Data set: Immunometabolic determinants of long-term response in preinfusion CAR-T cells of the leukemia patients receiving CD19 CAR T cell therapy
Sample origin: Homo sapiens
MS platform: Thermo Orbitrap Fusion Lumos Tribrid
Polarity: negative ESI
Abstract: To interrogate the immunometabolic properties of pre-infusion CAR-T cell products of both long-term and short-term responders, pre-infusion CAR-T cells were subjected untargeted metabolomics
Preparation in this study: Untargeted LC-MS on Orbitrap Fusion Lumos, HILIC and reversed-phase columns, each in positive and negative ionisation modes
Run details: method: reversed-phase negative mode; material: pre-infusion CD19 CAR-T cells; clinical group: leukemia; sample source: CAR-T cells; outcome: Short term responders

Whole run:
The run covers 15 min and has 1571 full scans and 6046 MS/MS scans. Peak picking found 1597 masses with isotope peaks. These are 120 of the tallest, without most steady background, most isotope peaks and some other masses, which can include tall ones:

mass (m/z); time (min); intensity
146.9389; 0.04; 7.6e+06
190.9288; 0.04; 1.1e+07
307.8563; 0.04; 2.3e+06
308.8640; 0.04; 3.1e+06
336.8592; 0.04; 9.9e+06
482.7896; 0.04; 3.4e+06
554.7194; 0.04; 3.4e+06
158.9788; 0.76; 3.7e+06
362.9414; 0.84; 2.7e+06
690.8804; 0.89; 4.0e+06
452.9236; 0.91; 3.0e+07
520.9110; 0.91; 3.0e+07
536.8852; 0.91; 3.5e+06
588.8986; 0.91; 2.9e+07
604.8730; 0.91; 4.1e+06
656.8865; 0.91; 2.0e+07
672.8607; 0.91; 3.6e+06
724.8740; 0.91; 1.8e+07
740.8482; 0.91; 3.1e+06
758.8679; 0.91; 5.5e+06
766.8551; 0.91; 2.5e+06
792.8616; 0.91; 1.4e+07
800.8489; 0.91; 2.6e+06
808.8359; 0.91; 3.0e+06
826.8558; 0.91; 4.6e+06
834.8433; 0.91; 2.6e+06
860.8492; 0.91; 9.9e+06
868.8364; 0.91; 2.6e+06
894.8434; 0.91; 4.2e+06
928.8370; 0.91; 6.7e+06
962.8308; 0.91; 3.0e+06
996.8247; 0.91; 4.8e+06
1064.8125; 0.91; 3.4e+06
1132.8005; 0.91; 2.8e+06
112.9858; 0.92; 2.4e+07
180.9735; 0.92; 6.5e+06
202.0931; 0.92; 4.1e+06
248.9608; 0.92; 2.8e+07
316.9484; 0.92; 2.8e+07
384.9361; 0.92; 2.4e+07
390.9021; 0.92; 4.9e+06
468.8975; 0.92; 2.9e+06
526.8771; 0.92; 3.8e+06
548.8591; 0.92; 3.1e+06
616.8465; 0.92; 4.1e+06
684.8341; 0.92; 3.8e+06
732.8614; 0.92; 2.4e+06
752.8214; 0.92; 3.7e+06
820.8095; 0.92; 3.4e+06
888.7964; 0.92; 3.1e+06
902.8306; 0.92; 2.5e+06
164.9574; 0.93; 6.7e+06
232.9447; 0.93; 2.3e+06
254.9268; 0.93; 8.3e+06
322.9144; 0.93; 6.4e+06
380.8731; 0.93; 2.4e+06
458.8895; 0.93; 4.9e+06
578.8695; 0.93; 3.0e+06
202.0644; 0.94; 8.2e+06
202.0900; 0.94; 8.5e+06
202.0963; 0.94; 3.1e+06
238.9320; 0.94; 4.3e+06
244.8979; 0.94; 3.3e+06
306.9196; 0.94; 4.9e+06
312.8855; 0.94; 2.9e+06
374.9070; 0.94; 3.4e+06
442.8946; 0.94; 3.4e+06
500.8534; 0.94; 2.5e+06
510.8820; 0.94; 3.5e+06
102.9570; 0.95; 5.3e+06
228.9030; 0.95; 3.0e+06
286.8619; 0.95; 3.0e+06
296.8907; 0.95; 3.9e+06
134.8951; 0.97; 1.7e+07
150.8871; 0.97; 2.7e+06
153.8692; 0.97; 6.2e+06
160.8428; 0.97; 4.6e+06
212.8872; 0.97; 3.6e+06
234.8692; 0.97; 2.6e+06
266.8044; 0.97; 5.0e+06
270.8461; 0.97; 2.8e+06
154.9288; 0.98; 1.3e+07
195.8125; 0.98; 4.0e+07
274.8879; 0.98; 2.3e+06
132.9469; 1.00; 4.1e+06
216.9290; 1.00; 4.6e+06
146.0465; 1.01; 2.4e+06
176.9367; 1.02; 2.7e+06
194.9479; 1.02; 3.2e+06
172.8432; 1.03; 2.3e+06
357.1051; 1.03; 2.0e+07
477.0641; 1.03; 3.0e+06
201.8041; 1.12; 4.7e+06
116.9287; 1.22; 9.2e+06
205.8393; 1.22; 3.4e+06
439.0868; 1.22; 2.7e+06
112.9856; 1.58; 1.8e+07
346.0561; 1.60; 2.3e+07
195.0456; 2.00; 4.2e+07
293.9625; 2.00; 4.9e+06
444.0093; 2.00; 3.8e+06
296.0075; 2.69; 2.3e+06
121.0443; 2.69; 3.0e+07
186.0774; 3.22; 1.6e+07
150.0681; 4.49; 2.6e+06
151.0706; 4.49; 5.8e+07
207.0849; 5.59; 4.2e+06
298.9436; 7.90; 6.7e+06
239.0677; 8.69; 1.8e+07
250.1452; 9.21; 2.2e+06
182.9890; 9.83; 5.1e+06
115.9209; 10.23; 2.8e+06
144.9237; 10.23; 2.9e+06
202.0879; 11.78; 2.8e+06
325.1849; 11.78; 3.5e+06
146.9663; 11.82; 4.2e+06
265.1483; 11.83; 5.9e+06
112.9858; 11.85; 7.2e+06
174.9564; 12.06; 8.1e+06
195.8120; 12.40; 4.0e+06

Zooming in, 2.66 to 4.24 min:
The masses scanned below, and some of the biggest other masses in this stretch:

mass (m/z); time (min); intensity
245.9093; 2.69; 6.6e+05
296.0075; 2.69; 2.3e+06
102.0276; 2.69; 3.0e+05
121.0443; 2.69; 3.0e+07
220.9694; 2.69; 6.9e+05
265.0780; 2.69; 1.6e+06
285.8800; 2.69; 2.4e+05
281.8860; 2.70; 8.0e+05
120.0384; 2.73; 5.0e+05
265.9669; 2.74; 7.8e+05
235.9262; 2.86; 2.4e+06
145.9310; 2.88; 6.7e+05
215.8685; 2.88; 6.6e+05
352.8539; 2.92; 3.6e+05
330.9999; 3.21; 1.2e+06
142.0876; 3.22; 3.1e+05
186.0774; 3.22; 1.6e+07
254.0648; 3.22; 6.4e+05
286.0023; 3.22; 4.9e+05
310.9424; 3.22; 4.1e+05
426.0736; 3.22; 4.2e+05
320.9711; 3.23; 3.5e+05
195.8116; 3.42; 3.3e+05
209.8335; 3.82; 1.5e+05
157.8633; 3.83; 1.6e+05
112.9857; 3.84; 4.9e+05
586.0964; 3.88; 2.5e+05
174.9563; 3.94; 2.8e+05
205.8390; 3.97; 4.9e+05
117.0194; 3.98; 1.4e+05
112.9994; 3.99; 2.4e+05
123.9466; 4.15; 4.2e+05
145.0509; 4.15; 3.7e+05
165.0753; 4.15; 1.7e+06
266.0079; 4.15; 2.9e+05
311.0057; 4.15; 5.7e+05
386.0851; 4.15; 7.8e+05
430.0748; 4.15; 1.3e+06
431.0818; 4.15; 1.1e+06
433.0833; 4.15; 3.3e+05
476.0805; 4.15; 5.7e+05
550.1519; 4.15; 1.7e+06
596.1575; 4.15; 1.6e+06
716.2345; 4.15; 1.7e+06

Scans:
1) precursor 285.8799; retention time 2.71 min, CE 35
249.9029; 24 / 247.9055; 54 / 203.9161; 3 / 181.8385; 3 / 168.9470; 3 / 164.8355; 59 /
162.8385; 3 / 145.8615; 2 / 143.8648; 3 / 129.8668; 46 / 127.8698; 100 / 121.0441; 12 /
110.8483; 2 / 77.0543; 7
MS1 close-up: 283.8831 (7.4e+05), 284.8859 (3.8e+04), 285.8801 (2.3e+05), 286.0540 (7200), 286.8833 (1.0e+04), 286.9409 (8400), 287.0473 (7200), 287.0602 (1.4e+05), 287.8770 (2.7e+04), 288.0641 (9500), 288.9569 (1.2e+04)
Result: Reads as inorganic or metal-containing ion.

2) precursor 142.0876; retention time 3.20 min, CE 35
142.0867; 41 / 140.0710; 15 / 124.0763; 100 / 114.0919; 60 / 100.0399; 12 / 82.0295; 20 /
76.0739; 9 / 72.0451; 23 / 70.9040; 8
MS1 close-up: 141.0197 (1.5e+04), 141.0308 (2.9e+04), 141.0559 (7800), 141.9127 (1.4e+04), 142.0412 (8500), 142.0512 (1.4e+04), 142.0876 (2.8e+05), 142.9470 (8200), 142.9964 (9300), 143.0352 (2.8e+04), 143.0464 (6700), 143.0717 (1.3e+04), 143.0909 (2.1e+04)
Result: The ion is C7H12NO2-.
Peak assignments: 72.0451 C3H6NO- | 82.0295 C4H4NO- | 100.0399 C4H6NO2- | 114.0919 C6H12NO- | 124.0763 C7H10NO- | 142.0867 C7H12NO2- (precursor)

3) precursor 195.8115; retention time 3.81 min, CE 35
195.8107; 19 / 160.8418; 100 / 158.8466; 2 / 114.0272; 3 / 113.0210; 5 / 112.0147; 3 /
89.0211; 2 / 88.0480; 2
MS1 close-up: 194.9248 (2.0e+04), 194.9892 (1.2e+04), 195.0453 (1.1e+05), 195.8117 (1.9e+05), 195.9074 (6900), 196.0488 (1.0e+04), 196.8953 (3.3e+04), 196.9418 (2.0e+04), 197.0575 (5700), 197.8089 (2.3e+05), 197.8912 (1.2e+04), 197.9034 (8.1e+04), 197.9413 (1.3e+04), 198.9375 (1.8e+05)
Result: Reads as inorganic or metal-containing ion. A better scan would help confirm this.

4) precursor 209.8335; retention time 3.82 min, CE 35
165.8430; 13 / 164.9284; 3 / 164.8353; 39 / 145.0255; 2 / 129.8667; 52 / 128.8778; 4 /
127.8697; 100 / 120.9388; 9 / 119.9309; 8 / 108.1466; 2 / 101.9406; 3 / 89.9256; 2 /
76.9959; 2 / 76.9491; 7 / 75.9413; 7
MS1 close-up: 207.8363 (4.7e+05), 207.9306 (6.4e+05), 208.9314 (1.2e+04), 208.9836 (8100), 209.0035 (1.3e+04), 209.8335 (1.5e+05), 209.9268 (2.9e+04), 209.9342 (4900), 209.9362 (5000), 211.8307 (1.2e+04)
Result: Reads as inorganic or metal-containing ion.

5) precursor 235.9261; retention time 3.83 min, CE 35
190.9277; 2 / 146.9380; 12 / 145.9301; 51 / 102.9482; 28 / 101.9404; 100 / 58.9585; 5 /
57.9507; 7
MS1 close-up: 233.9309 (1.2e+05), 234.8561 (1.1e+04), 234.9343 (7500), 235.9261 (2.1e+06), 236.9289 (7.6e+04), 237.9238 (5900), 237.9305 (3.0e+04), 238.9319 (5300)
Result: Reads as inorganic or metal-containing ion.

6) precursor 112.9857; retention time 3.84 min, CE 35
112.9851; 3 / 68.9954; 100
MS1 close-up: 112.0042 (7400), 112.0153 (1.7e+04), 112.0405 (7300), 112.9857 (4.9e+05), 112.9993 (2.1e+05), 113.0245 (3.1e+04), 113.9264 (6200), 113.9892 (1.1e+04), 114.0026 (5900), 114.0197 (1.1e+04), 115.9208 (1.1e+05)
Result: Ion C2F3O2-, likely [M-H]- of C2HF3O2; structure open. Likely class: Carboxylic acids and derivatives.
Ranked candidates for C2HF3O2 [M-H]-: Trifluoroacetic acid, O=C(O)C(F)(F)F (52%) | not listed (48%)
Peak assignments: 68.9954 CF3- | 112.9851 C2F3O2- (precursor)

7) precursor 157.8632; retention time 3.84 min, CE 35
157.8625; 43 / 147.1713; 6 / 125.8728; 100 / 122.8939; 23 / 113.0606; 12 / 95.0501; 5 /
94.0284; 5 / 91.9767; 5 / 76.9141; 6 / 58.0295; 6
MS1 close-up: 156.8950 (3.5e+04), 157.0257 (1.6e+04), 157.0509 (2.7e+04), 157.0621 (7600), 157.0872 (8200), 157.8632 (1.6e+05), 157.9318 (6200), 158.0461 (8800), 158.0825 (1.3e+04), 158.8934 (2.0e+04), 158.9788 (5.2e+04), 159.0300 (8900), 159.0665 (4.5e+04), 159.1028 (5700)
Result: No annotation.

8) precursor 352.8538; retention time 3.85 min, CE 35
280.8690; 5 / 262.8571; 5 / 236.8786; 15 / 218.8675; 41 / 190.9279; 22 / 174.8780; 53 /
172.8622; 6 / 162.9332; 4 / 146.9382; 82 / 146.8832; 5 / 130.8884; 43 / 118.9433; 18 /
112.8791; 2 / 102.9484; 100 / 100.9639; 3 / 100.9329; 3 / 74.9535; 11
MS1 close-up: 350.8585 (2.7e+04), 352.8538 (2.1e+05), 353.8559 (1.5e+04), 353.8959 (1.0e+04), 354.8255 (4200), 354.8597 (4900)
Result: Reads as inorganic or metal-containing ion.

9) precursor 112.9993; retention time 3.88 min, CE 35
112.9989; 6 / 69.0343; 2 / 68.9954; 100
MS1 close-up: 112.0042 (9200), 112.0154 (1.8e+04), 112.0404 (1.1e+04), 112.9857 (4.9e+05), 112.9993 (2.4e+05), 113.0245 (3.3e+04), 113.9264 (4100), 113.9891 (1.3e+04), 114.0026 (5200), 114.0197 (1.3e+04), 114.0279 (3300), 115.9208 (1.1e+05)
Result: The ion is C3HN2O3-. Some main peaks are unassigned, so the spectrum may be mixed. The spectrum may be mixed.

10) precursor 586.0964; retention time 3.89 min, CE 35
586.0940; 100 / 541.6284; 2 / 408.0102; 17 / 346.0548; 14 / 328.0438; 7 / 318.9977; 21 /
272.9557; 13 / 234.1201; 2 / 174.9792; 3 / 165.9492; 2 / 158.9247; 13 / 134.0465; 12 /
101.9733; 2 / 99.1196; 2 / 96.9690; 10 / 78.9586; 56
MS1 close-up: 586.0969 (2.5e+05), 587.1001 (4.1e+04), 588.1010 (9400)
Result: Ion C17H26N5O14P2-, likely [M-H]- of C17H27N5O14P2; structure open. Likely class: Purine nucleotides.
Ranked candidates for C17H27N5O14P2 [M-H]-: CCOC1OC(COP(=O)(O)OP(=O)(O)OCC2OC(n3cnc4c(N)ncnc43)C(O)C2O)C(O)C1O (9%) | CC1OC(COP(=O)(O)OP(=O)(O)OCC2OC(n3cnc4c(N)ncnc43)C(O)C2O)C(O)C(O)C1O (in silico) (7%) | Nc1ncnc2c1ncn2C1OC(COP(=O)(O)OP(=O)(O)OC2CC(CO)C(O)C(O)C2O)C(O)C1O (4%) | not listed (80%)
Peak assignments: 78.9586 O3P- | 96.9690 H2O4P- | 134.0465 C5H4N5- | 174.9792 C5H4O5P- | 272.9557 C5H7O9P2- | 586.0940 C17H26N5O14P2- (precursor)

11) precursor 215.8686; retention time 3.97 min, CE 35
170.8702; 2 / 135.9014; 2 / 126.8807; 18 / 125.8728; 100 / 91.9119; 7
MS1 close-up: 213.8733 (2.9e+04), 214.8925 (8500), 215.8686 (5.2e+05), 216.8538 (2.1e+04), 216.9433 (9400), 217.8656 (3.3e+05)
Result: Reads as inorganic or metal-containing ion.

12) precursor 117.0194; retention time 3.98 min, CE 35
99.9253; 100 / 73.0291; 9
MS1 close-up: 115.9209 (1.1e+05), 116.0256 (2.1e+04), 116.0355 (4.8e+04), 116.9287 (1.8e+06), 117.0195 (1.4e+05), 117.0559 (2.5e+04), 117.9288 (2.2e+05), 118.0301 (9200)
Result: Ion C4H5O4-, likely [M-H]- of C4H6O4; structure open. Some main peaks are unassigned, so the spectrum may be mixed. The spectrum may be mixed.

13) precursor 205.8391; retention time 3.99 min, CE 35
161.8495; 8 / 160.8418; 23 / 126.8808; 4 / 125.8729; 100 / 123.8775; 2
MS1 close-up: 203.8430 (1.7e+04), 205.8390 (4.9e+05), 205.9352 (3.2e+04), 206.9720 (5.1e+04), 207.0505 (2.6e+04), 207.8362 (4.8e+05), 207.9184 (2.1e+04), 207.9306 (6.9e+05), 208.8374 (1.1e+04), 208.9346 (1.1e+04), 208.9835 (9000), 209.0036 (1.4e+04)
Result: Reads as inorganic or metal-containing ion.

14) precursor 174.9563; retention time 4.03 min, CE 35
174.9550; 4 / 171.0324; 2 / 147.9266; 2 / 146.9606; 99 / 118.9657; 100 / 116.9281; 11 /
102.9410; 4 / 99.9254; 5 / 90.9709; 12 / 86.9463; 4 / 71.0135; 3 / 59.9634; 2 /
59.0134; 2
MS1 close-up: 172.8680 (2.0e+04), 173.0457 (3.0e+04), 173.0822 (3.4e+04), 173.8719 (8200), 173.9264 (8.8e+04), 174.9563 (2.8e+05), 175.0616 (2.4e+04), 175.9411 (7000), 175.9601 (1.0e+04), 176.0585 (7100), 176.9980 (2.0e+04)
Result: Reads as calcium adduct ion (CaC3H3O6-).

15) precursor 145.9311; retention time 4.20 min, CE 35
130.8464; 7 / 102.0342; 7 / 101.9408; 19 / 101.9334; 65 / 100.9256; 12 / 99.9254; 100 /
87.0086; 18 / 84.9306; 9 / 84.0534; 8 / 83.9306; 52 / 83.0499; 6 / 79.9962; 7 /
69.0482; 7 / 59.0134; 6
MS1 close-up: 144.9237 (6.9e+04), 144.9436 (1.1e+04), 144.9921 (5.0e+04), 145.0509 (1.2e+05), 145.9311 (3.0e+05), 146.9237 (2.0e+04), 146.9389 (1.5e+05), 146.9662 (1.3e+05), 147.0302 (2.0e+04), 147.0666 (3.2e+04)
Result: Reads as inorganic or metal-containing ion.

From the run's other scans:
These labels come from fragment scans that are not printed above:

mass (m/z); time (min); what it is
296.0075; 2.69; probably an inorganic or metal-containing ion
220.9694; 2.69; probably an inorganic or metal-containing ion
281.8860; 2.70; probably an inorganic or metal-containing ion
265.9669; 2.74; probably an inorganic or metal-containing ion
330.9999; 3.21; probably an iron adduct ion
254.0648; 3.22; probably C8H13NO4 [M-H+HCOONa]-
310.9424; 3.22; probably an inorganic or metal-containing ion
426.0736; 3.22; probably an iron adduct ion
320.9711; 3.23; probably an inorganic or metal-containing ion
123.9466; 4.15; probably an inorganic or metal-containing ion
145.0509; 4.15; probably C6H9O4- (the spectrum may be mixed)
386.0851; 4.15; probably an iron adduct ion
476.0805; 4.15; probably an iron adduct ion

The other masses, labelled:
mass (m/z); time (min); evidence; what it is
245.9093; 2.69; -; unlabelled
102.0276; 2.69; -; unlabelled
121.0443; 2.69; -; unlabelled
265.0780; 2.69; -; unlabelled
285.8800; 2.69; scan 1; probably an inorganic or metal-containing ion
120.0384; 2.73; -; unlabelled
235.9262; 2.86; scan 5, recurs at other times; probably an inorganic or metal-containing ion (perhaps background, or a peak's tail)
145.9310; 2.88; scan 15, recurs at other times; probably an inorganic or metal-containing ion (perhaps background, or a peak's tail)
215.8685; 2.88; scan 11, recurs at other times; probably an inorganic or metal-containing ion (perhaps background, or a peak's tail)
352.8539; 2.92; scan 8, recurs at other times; probably an inorganic or metal-containing ion (perhaps background, or a peak's tail)
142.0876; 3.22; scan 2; C7H12NO2-
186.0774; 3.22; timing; probably [M-H]- of the molecule that gives 254.0648 (C8H13NO4)
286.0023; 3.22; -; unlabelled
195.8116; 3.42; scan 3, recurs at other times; probably an inorganic or metal-containing ion (perhaps background, or a peak's tail)
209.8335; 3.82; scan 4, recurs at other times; probably an inorganic or metal-containing ion (perhaps background, or a peak's tail)
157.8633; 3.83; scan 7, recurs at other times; unlabelled (perhaps background, or a peak's tail)
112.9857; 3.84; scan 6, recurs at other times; probably C2HF3O2 [M-H]- (perhaps background, or a peak's tail)
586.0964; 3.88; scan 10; probably C17H27N5O14P2 [M-H]-
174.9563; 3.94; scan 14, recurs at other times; probably a calcium adduct ion (perhaps background, or a peak's tail)
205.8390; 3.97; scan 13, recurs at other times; probably an inorganic or metal-containing ion (perhaps background, or a peak's tail)
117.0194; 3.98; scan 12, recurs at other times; probably C4H6O4 [M-H]- (the spectrum may be mixed) (perhaps background, or a peak's tail)
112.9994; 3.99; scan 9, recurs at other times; probably C3HN2O3- (the spectrum may be mixed) (perhaps background, or a peak's tail)
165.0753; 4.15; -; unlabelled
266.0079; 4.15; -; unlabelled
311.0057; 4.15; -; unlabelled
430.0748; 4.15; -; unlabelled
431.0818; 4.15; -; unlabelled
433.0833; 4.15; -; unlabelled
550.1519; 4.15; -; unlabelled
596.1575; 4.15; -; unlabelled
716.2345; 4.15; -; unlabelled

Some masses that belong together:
- At 3.22 min, 2 masses probably come from one molecule, C8H13NO4: 254.0648 [M-H+HCOONa]- and 186.0774 [M-H]-.